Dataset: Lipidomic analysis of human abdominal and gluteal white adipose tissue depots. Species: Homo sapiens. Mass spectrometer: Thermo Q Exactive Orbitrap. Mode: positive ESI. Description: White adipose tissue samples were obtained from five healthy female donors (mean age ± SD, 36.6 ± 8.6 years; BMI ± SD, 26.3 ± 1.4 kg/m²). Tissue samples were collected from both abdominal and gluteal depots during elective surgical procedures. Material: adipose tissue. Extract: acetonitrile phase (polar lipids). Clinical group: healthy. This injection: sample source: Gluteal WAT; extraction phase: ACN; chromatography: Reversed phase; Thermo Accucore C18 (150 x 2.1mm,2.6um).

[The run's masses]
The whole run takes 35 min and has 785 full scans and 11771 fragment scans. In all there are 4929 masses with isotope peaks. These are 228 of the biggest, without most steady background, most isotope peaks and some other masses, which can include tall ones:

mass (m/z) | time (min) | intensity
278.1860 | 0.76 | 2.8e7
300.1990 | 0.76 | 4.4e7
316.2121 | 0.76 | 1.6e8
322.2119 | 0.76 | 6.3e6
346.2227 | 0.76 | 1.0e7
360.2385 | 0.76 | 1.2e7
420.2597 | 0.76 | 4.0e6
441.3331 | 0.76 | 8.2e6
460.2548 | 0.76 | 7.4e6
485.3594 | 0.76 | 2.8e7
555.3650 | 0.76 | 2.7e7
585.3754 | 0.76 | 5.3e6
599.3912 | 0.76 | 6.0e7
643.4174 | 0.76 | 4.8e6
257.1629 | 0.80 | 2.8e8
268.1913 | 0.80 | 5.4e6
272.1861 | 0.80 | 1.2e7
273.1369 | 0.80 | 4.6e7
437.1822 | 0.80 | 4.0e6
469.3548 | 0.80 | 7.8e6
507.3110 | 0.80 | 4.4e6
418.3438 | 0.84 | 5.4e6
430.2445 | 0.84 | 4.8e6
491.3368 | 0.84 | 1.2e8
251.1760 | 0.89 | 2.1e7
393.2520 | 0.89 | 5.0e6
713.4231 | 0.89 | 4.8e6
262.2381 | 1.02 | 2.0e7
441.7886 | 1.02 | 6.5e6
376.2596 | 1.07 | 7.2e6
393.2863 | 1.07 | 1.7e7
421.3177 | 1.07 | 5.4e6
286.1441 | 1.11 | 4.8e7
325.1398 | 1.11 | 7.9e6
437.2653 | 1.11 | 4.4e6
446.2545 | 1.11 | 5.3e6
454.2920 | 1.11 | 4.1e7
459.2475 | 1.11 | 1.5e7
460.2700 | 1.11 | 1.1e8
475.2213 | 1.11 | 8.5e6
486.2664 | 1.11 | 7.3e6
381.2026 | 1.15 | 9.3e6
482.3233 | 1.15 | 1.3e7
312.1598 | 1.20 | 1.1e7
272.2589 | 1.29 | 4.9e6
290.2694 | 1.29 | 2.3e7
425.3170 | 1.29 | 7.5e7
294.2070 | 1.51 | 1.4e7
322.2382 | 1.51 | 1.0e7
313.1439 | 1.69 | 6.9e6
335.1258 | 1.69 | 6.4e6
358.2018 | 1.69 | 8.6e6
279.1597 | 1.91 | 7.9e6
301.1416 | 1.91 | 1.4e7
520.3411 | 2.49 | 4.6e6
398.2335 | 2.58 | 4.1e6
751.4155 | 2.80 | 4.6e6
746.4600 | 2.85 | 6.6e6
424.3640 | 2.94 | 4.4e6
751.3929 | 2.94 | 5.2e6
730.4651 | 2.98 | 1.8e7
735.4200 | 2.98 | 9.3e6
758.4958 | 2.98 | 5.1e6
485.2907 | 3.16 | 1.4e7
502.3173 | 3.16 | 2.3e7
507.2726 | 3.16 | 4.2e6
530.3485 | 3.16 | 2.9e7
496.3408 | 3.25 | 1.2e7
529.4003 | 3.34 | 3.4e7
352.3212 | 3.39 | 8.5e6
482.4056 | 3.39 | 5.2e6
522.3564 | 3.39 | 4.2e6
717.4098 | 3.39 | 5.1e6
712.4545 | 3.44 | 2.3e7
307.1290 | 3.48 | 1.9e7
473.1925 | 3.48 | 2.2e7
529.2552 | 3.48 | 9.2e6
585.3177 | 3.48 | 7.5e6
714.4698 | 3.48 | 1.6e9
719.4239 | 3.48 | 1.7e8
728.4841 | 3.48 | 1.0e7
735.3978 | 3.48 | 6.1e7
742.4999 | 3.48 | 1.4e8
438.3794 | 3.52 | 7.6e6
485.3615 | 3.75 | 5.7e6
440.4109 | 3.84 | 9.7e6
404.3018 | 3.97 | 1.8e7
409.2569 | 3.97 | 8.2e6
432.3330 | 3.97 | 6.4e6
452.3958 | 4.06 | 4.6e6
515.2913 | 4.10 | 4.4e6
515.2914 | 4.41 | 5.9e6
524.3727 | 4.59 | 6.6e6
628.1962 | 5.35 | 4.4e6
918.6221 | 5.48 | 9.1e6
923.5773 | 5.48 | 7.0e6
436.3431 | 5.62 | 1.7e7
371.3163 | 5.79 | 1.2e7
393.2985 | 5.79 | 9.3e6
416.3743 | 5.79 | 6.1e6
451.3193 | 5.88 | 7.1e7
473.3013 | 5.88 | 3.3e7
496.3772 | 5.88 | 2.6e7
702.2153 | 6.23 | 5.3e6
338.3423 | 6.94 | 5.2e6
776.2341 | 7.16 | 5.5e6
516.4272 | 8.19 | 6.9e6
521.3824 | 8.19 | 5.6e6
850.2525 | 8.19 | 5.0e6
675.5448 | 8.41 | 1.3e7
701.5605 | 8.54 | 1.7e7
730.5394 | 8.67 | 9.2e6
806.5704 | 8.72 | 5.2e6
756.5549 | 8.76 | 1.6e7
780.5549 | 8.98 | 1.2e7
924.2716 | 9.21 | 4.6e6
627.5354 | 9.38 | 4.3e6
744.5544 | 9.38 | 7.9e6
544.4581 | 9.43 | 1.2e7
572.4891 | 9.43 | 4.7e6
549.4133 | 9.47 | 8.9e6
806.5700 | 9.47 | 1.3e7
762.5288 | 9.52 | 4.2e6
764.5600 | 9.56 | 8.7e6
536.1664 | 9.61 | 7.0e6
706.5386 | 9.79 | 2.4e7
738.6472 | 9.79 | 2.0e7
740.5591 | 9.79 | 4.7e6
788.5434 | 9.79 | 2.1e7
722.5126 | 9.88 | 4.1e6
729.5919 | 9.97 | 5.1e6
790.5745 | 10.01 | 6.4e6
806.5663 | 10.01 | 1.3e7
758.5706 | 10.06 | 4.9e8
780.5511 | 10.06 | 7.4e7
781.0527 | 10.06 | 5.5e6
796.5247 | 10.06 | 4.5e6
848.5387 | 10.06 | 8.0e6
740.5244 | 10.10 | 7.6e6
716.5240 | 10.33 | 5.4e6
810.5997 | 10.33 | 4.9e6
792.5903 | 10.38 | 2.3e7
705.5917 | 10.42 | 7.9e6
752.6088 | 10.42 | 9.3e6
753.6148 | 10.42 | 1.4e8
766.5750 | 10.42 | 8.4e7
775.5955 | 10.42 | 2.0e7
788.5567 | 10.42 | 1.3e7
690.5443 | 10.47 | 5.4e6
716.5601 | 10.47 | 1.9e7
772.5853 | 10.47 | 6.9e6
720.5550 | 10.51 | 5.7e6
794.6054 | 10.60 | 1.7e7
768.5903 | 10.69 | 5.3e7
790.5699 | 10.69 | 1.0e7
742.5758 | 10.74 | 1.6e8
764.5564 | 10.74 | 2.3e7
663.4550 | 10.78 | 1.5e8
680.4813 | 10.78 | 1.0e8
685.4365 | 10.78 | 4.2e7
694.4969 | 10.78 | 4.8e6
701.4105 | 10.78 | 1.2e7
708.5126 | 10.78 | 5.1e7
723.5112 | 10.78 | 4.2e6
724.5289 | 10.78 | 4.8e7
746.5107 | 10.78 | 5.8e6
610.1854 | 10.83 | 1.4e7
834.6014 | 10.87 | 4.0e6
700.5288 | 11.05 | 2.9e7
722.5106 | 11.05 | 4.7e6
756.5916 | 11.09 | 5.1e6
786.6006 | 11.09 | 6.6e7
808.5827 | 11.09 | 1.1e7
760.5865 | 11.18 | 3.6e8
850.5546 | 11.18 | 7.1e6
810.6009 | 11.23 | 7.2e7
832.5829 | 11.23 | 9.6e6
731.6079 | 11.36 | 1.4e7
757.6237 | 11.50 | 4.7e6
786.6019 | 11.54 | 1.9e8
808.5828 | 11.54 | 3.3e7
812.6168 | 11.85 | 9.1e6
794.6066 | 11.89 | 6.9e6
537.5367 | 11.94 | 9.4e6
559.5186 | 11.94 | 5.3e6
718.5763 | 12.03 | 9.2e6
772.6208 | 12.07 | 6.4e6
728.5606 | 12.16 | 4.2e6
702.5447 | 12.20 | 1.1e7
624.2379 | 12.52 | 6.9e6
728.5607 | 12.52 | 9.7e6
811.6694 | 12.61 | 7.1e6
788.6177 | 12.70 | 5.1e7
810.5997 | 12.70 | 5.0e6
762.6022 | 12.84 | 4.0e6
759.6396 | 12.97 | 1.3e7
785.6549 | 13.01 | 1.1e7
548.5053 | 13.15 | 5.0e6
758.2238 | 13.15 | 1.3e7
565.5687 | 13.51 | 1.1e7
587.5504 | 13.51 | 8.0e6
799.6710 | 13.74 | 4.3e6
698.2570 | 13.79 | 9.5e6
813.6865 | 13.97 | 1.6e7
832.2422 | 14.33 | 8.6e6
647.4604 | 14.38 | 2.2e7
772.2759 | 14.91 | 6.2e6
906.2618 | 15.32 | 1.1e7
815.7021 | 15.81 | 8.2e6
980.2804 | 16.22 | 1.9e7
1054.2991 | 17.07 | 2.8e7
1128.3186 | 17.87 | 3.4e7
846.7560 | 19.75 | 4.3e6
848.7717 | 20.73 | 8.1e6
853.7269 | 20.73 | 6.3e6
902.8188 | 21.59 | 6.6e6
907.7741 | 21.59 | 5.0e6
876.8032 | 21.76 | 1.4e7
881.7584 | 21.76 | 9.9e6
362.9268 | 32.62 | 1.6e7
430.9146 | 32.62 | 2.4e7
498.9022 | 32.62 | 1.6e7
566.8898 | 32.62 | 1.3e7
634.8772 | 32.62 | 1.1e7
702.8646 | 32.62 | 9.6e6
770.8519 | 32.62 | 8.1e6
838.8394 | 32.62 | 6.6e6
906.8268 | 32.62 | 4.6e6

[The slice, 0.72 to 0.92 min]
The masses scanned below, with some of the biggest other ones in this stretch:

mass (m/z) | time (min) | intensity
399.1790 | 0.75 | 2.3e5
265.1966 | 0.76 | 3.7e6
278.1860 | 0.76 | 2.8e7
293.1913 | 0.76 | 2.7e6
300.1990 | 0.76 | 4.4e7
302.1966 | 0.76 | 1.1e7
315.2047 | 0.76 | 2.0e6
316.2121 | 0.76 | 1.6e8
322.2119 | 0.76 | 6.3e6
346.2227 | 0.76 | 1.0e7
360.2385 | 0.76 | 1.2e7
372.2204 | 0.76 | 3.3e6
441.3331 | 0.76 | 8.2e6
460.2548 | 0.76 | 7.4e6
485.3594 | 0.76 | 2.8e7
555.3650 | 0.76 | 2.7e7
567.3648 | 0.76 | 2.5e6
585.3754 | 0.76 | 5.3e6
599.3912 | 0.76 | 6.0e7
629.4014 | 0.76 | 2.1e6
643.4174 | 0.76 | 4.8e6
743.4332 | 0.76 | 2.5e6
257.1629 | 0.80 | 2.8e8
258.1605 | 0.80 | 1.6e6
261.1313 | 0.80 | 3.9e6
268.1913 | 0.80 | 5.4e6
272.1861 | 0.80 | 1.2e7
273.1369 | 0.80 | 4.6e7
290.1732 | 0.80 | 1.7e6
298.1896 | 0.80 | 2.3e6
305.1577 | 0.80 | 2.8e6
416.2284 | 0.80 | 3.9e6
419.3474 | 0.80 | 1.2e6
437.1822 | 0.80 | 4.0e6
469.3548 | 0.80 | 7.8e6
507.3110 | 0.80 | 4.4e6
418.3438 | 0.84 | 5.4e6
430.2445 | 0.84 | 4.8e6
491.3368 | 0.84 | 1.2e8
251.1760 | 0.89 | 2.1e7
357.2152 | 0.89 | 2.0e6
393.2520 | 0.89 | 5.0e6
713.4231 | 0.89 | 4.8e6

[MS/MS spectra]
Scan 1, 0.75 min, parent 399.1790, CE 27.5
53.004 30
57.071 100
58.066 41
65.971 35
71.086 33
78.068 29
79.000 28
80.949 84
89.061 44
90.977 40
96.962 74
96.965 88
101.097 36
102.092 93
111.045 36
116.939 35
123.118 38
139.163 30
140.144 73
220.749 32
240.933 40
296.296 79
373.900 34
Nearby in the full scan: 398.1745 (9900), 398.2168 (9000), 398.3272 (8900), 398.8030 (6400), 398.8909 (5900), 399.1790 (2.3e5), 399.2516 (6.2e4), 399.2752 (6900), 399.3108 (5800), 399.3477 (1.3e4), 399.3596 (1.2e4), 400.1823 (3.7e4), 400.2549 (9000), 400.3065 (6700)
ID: Composition C18H32KO7+; not identified further. This ion alone may not settle the call.

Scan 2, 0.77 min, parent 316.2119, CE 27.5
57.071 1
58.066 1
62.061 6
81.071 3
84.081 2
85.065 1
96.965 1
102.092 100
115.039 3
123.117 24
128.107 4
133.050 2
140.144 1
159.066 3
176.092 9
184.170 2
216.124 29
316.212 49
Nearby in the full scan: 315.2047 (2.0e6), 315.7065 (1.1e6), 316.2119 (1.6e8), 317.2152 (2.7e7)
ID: Tentatively COC(=O)CCC(=O)OCCN1C(C)(C)CC(O)CC1(C)C (C16H29NO5, [M+H]+). Likely class: Fatty Acyls.
Peak formulas, by exact mass:
  62.061 C2H8NO+
  102.092 C5H12NO+
  123.117 C9H15+
  128.107 C7H14NO+
  176.092 C7H14NO4+
  216.124 C10H18NO4+
  316.212 C16H30NO5+ precursor
Ranked candidates for C16H29NO5 [M+H]+:
  COC(=O)CCC(=O)OCCN1C(C)(C)CC(O)CC1(C)C: 61%
  C=C(CC(=O)OC)OOCCN1C(C)(C)CC(O)CC1(C)C: 7%
  COC(=O)CCC(=O)OCCN1C(C)(C)CCC(O)C1(C)C: 5%
  not listed: 27%

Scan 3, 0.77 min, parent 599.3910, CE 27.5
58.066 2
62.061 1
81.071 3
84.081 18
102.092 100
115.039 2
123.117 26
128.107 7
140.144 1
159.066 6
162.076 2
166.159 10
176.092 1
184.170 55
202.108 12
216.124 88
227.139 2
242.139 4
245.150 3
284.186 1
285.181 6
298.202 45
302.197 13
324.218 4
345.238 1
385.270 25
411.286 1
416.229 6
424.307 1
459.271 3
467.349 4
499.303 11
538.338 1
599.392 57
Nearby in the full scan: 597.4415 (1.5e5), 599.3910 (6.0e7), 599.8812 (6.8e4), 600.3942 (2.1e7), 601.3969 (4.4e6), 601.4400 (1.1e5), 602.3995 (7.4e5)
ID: Ranked ion formulas (unconfirmed): C31H55N2O9+, score 0.75. Assuming C31H55N2O9+: peaks explained: 499.303 C25H43N2O8+, 416.229 C20H34NO8+, 385.270 C20H37N2O5+, 302.197 C15H28NO5+, 298.202 C16H28NO4+, 285.181 C14H25N2O4+, 242.139 C12H20NO4+, 216.124 C10H18NO4+, 202.108 C9H16NO4+, 184.170 C11H22NO+, 166.159 C11H20N+, 159.066 C7H11O4+, 128.107 C7H14NO+, 123.117 C9H15+, 102.092 C5H12NO+, 84.081 C5H10N+.

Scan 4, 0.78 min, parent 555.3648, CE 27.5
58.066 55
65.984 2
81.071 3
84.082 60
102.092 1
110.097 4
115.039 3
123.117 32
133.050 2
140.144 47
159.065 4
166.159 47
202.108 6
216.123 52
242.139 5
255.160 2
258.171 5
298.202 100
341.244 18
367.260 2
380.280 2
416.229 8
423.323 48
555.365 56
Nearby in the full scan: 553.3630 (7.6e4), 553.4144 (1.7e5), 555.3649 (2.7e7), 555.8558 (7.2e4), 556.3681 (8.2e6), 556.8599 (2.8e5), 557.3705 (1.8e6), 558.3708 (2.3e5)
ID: C29H51N2O8+; most likely C29H50N2O8 as [M+H]+. No structure assigned.
Peak formulas, by exact mass:
  58.066 C3H8N+
  84.082 C5H10N+
  110.097 C7H12N+
  123.117 C9H15+
  140.144 C9H18N+
  166.159 C11H20N+
  202.108 C9H16NO4+
  216.123 C10H18NO4+
  242.139 C12H20NO4+
  258.171 C13H24NO4+
  298.202 C16H28NO4+
  341.244 C18H33N2O4+
  416.229 C20H34NO8+
  423.323 C24H43N2O4+
  555.365 C29H51N2O8+ precursor

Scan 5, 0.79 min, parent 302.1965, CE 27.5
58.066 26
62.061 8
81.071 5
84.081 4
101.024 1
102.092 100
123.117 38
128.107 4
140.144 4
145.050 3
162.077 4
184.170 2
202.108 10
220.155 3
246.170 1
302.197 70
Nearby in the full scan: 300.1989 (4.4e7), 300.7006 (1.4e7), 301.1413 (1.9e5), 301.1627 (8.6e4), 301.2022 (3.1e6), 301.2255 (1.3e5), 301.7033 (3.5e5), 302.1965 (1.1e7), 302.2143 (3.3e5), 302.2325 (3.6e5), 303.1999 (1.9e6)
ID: [M+H]+ of C15H27NO5; a weak lead is CC1(C)CC(OC(=O)CCC(=O)O)CC(C)(C)N1CCO or something close to it.
Peak formulas, by exact mass:
  58.066 C3H8N+
  62.061 C2H8NO+
  81.071 C6H9+
  84.081 C5H10N+
  102.092 C5H12NO+
  123.117 C9H15+
  128.107 C7H14NO+
  140.144 C9H18N+
  162.077 C6H12NO4+
  202.108 C9H16NO4+
  302.197 C15H28NO5+ precursor

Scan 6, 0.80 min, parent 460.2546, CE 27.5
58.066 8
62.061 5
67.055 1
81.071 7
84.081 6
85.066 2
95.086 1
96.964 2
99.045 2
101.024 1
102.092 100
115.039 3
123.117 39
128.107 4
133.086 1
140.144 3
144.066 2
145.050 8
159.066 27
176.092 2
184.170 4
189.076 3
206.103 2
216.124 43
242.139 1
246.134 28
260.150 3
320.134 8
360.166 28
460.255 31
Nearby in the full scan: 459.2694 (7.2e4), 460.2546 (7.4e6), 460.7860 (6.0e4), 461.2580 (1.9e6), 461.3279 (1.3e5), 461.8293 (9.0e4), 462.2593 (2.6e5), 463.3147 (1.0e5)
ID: Ranked ion formulas (unconfirmed): C22H38NO9+, score 0.86. Assuming C22H38NO9+: peaks explained: 360.166 C16H26NO8+, 320.134 C13H22NO8+, 246.134 C11H20NO5+, 216.124 C10H18NO4+, 159.066 C7H11O4+, 145.050 C6H9O4+, 123.117 C9H15+, 81.071 C6H9+.

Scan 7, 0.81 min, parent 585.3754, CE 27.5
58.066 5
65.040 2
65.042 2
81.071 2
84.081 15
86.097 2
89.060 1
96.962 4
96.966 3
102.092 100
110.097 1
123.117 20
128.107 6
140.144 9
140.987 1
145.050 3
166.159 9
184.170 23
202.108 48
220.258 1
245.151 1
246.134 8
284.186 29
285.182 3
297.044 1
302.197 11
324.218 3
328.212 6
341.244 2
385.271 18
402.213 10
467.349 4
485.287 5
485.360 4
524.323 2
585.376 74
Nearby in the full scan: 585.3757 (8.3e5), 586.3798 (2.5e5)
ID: Best ion formula, uncertain: C30H53N2O9+.
Peak formulas, by exact mass:
  58.066 C3H8N+
  84.081 C5H10N+
  102.092 C5H12NO+
  123.117 C9H15+
  128.107 C7H14NO+
  140.144 C9H18N+
  166.159 C11H20N+
  184.170 C11H22NO+
  202.108 C9H16NO4+
  246.134 C11H20NO5+
  284.186 C15H26NO4+
  302.197 C15H28NO5+
  328.212 C17H30NO5+
  385.271 C20H37N2O5+
  402.213 C19H32NO8+
  467.349 C26H47N2O5+
  485.287 C24H41N2O8+
  585.376 C30H53N2O9+ precursor
Ranked candidates for C30H52N2O9 [M+H]+:
  CC1(C)CC(OC(=O)CCC(=O)OC2CC(C)(C)N(CCOC(=O)CCC(=O)O)C(C)(C)C2)CC(C)(C)N1CCO (in silico): 10%
  not listed: 90%

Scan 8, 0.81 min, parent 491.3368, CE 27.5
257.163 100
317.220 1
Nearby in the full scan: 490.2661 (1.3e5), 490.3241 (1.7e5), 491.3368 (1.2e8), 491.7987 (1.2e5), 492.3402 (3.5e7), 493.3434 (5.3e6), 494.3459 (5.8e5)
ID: Best ion formula, uncertain: C28H44N4NaO2+.
Peak formulas, by exact mass:
  257.163 C14H22N2NaO+

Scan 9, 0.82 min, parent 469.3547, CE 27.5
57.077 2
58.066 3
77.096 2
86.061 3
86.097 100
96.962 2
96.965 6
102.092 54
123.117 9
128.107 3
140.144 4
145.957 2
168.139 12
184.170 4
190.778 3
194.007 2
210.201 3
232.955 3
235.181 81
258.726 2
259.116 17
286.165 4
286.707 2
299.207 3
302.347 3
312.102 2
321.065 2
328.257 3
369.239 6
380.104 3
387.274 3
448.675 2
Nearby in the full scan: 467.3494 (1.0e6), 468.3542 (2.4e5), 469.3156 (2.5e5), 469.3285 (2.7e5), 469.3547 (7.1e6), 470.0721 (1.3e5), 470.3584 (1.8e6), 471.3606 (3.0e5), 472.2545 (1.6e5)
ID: Appears at about the same time as scan 8, and together they fit one molecule, C28H44N4O2, as [M+Na]+ there and [M+H]+ here. The ion is then C28H45N4O2+.
Peak formulas, by exact mass:
  86.097 C5H12N+
  102.092 C5H12NO+
  123.117 C9H15+
  168.139 C10H18NO+
  235.181 C14H23N2O+

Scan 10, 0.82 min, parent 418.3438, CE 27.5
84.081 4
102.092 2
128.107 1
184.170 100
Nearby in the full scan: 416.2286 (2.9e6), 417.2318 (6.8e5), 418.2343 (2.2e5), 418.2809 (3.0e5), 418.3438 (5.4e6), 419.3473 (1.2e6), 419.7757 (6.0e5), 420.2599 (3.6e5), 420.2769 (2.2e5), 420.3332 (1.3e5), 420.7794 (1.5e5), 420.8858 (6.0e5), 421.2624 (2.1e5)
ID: Best ion formula, uncertain: C25H44N3O2+.
Peak formulas, by exact mass:
  84.081 C5H10N+
  184.170 C11H22NO+

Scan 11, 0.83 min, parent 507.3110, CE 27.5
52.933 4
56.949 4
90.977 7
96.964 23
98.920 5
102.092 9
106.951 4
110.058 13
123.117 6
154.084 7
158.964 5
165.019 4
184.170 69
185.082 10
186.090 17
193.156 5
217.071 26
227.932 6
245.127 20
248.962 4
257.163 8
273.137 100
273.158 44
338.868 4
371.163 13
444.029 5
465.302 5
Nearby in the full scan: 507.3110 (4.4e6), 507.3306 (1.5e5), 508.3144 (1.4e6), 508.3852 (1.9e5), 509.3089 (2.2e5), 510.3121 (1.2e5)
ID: Elutes with scan 8, and together they fit one molecule, C28H44N4O2, as [M+Na]+ there and [M+K]+ here. That would make the ion C28H44KN4O2+.
Peak formulas, by exact mass:
  102.092 C5H12NO+
  110.058 C4H6N4+•
  123.117 C9H15+
  184.170 C11H22NO+
  186.090 C7H17KNO2+
  257.163 C11H26KN2O2+
  273.137 C14H22KN2O+

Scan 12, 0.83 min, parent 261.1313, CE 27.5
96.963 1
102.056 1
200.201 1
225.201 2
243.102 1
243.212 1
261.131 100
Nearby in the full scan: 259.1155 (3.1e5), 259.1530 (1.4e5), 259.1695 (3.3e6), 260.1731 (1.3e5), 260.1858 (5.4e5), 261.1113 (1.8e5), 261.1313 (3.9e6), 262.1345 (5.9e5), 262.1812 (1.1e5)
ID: Best ion formula, uncertain: C10H22NaO6+. This scan alone may not settle the call.

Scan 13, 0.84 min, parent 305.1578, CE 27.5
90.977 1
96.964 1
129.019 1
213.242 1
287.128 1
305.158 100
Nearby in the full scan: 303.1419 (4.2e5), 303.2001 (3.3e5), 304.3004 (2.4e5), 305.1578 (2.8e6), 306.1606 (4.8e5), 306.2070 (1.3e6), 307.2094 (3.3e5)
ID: Composition C12H26NaO7+; not identified further. This ion alone may not settle the call.

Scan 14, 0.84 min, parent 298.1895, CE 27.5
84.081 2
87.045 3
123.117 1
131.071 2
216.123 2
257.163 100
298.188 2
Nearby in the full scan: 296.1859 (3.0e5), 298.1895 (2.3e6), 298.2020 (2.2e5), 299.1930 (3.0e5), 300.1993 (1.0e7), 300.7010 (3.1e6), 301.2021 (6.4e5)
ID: Ranked ion formulas (unconfirmed): C16H25N3NaO+, score 0.08.

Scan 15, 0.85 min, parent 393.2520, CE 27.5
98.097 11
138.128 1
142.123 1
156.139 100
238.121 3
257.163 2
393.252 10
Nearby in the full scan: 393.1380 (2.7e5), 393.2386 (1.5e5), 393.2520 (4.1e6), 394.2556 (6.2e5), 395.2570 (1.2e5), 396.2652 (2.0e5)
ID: Ranked ion formulas (unconfirmed): C18H38N2O5P+, score 0.17. Low-mass fragments fit 156.139 C9H18NO+, 98.097 C6H12N+.

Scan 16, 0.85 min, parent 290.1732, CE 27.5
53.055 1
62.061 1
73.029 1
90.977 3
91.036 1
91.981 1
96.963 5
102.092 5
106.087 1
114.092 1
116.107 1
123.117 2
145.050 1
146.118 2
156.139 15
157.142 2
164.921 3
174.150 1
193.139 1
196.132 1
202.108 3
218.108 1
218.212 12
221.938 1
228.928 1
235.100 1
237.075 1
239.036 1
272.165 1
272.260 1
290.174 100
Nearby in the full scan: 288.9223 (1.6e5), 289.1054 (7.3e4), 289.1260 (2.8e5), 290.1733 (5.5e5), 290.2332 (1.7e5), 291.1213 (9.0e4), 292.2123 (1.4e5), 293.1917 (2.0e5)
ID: Composition C15H25NNaO3+; not identified further. This ion alone may not settle the call.

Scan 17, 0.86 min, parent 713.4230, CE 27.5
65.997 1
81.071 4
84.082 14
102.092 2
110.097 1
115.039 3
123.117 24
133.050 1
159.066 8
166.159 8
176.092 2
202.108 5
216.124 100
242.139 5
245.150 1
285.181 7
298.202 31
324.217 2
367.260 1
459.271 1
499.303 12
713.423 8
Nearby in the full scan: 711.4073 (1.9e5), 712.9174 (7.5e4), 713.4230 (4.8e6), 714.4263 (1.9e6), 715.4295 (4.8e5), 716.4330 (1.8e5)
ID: Best ion formula, uncertain: C36H61N2O12+.
Peak formulas, by exact mass:
  81.071 C6H9+
  84.082 C5H10N+
  123.117 C9H15+
  159.066 C7H11O4+
  166.159 C11H20N+
  202.108 C9H16NO4+
  216.124 C10H18NO4+
  242.139 C12H20NO4+
  285.181 C14H25N2O4+
  298.202 C16H28NO4+
  499.303 C25H43N2O8+
  713.423 C36H61N2O12+ precursor

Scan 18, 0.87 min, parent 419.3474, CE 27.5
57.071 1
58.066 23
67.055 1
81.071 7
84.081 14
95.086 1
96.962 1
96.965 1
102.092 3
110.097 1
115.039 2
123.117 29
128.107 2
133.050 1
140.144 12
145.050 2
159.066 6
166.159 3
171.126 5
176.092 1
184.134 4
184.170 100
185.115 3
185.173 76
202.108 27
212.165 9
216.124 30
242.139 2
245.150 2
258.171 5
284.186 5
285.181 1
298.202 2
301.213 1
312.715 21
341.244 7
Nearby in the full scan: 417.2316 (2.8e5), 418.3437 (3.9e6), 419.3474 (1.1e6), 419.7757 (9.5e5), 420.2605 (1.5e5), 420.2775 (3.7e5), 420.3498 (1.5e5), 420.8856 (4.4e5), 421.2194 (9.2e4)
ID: Low-mass fragments fit 159.066 C7H11O4+, 140.144 C9H18N+, 123.117 C9H15+, 84.081 C5H10N+, 81.071 C6H9+.

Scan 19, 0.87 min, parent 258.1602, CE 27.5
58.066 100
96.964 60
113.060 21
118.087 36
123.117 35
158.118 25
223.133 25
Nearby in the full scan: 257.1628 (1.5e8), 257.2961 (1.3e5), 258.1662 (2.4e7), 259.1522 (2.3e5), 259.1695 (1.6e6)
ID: Low-mass fragments fit 123.117 C9H15+. The spectrum may be mixed.

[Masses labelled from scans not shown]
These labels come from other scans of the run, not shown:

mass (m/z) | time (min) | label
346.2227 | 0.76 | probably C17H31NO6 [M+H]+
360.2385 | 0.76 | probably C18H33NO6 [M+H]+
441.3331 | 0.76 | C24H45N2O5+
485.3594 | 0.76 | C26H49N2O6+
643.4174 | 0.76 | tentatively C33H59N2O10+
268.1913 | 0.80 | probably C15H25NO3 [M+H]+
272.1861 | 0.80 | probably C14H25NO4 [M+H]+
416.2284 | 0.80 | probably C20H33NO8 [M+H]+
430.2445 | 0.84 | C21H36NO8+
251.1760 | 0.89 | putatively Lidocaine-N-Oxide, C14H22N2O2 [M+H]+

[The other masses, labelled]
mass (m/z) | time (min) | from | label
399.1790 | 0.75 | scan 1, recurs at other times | probably C18H32KO7+ (perhaps background, or a peak's tail)
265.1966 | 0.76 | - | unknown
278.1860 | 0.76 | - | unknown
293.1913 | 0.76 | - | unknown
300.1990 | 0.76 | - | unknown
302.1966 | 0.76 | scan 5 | tentatively CC1(C)CC(OC(=O)CCC(=O)O)CC(C)(C)N1CCO or an isomer, C15H27NO5 [M+H]+, usually a lab contaminant
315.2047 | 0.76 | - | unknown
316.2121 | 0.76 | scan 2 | tentatively COC(=O)CCC(=O)OCCN1C(C)(C)CC(O)CC1(C)C, C16H29NO5 [M+H]+, usually a lab contaminant
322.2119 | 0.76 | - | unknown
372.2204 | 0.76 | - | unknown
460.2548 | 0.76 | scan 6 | unknown
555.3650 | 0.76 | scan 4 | probably C29H50N2O8 [M+H]+
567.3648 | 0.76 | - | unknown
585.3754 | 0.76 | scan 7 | tentatively C30H53N2O9+
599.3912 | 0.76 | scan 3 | unknown
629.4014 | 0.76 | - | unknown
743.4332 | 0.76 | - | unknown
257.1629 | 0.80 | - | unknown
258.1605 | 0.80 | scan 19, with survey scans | probably an isotope peak of 257.1629
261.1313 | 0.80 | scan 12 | tentatively C10H22NaO6+
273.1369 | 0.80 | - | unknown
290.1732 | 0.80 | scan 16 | probably C15H25NNaO3+
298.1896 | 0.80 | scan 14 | unknown
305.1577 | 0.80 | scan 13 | probably C12H26NaO7+
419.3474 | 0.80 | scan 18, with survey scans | probably an isotope peak of 418.3438
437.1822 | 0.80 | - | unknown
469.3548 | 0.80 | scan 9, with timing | probably [M+H]+ of the molecule that gives 491.3368 (tentatively C28H44N4O2)
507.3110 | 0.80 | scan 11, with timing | probably [M+K]+ of the molecule that gives 491.3368 (tentatively C28H44N4O2)
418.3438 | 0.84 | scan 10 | tentatively C25H44N3O2+
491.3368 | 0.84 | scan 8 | tentatively C28H44N4NaO2+, which with 469.3548 and 507.3110 fits [M+Na]+ of C28H44N4O2
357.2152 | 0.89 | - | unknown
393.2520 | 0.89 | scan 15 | unknown
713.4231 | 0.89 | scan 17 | tentatively C36H61N2O12+

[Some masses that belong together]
- At 0.84 min, 3 masses probably come from one molecule, C28H44N4O2: 491.3368 [M+Na]+, 469.3548 [M+H]+ and 507.3110 [M+K]+.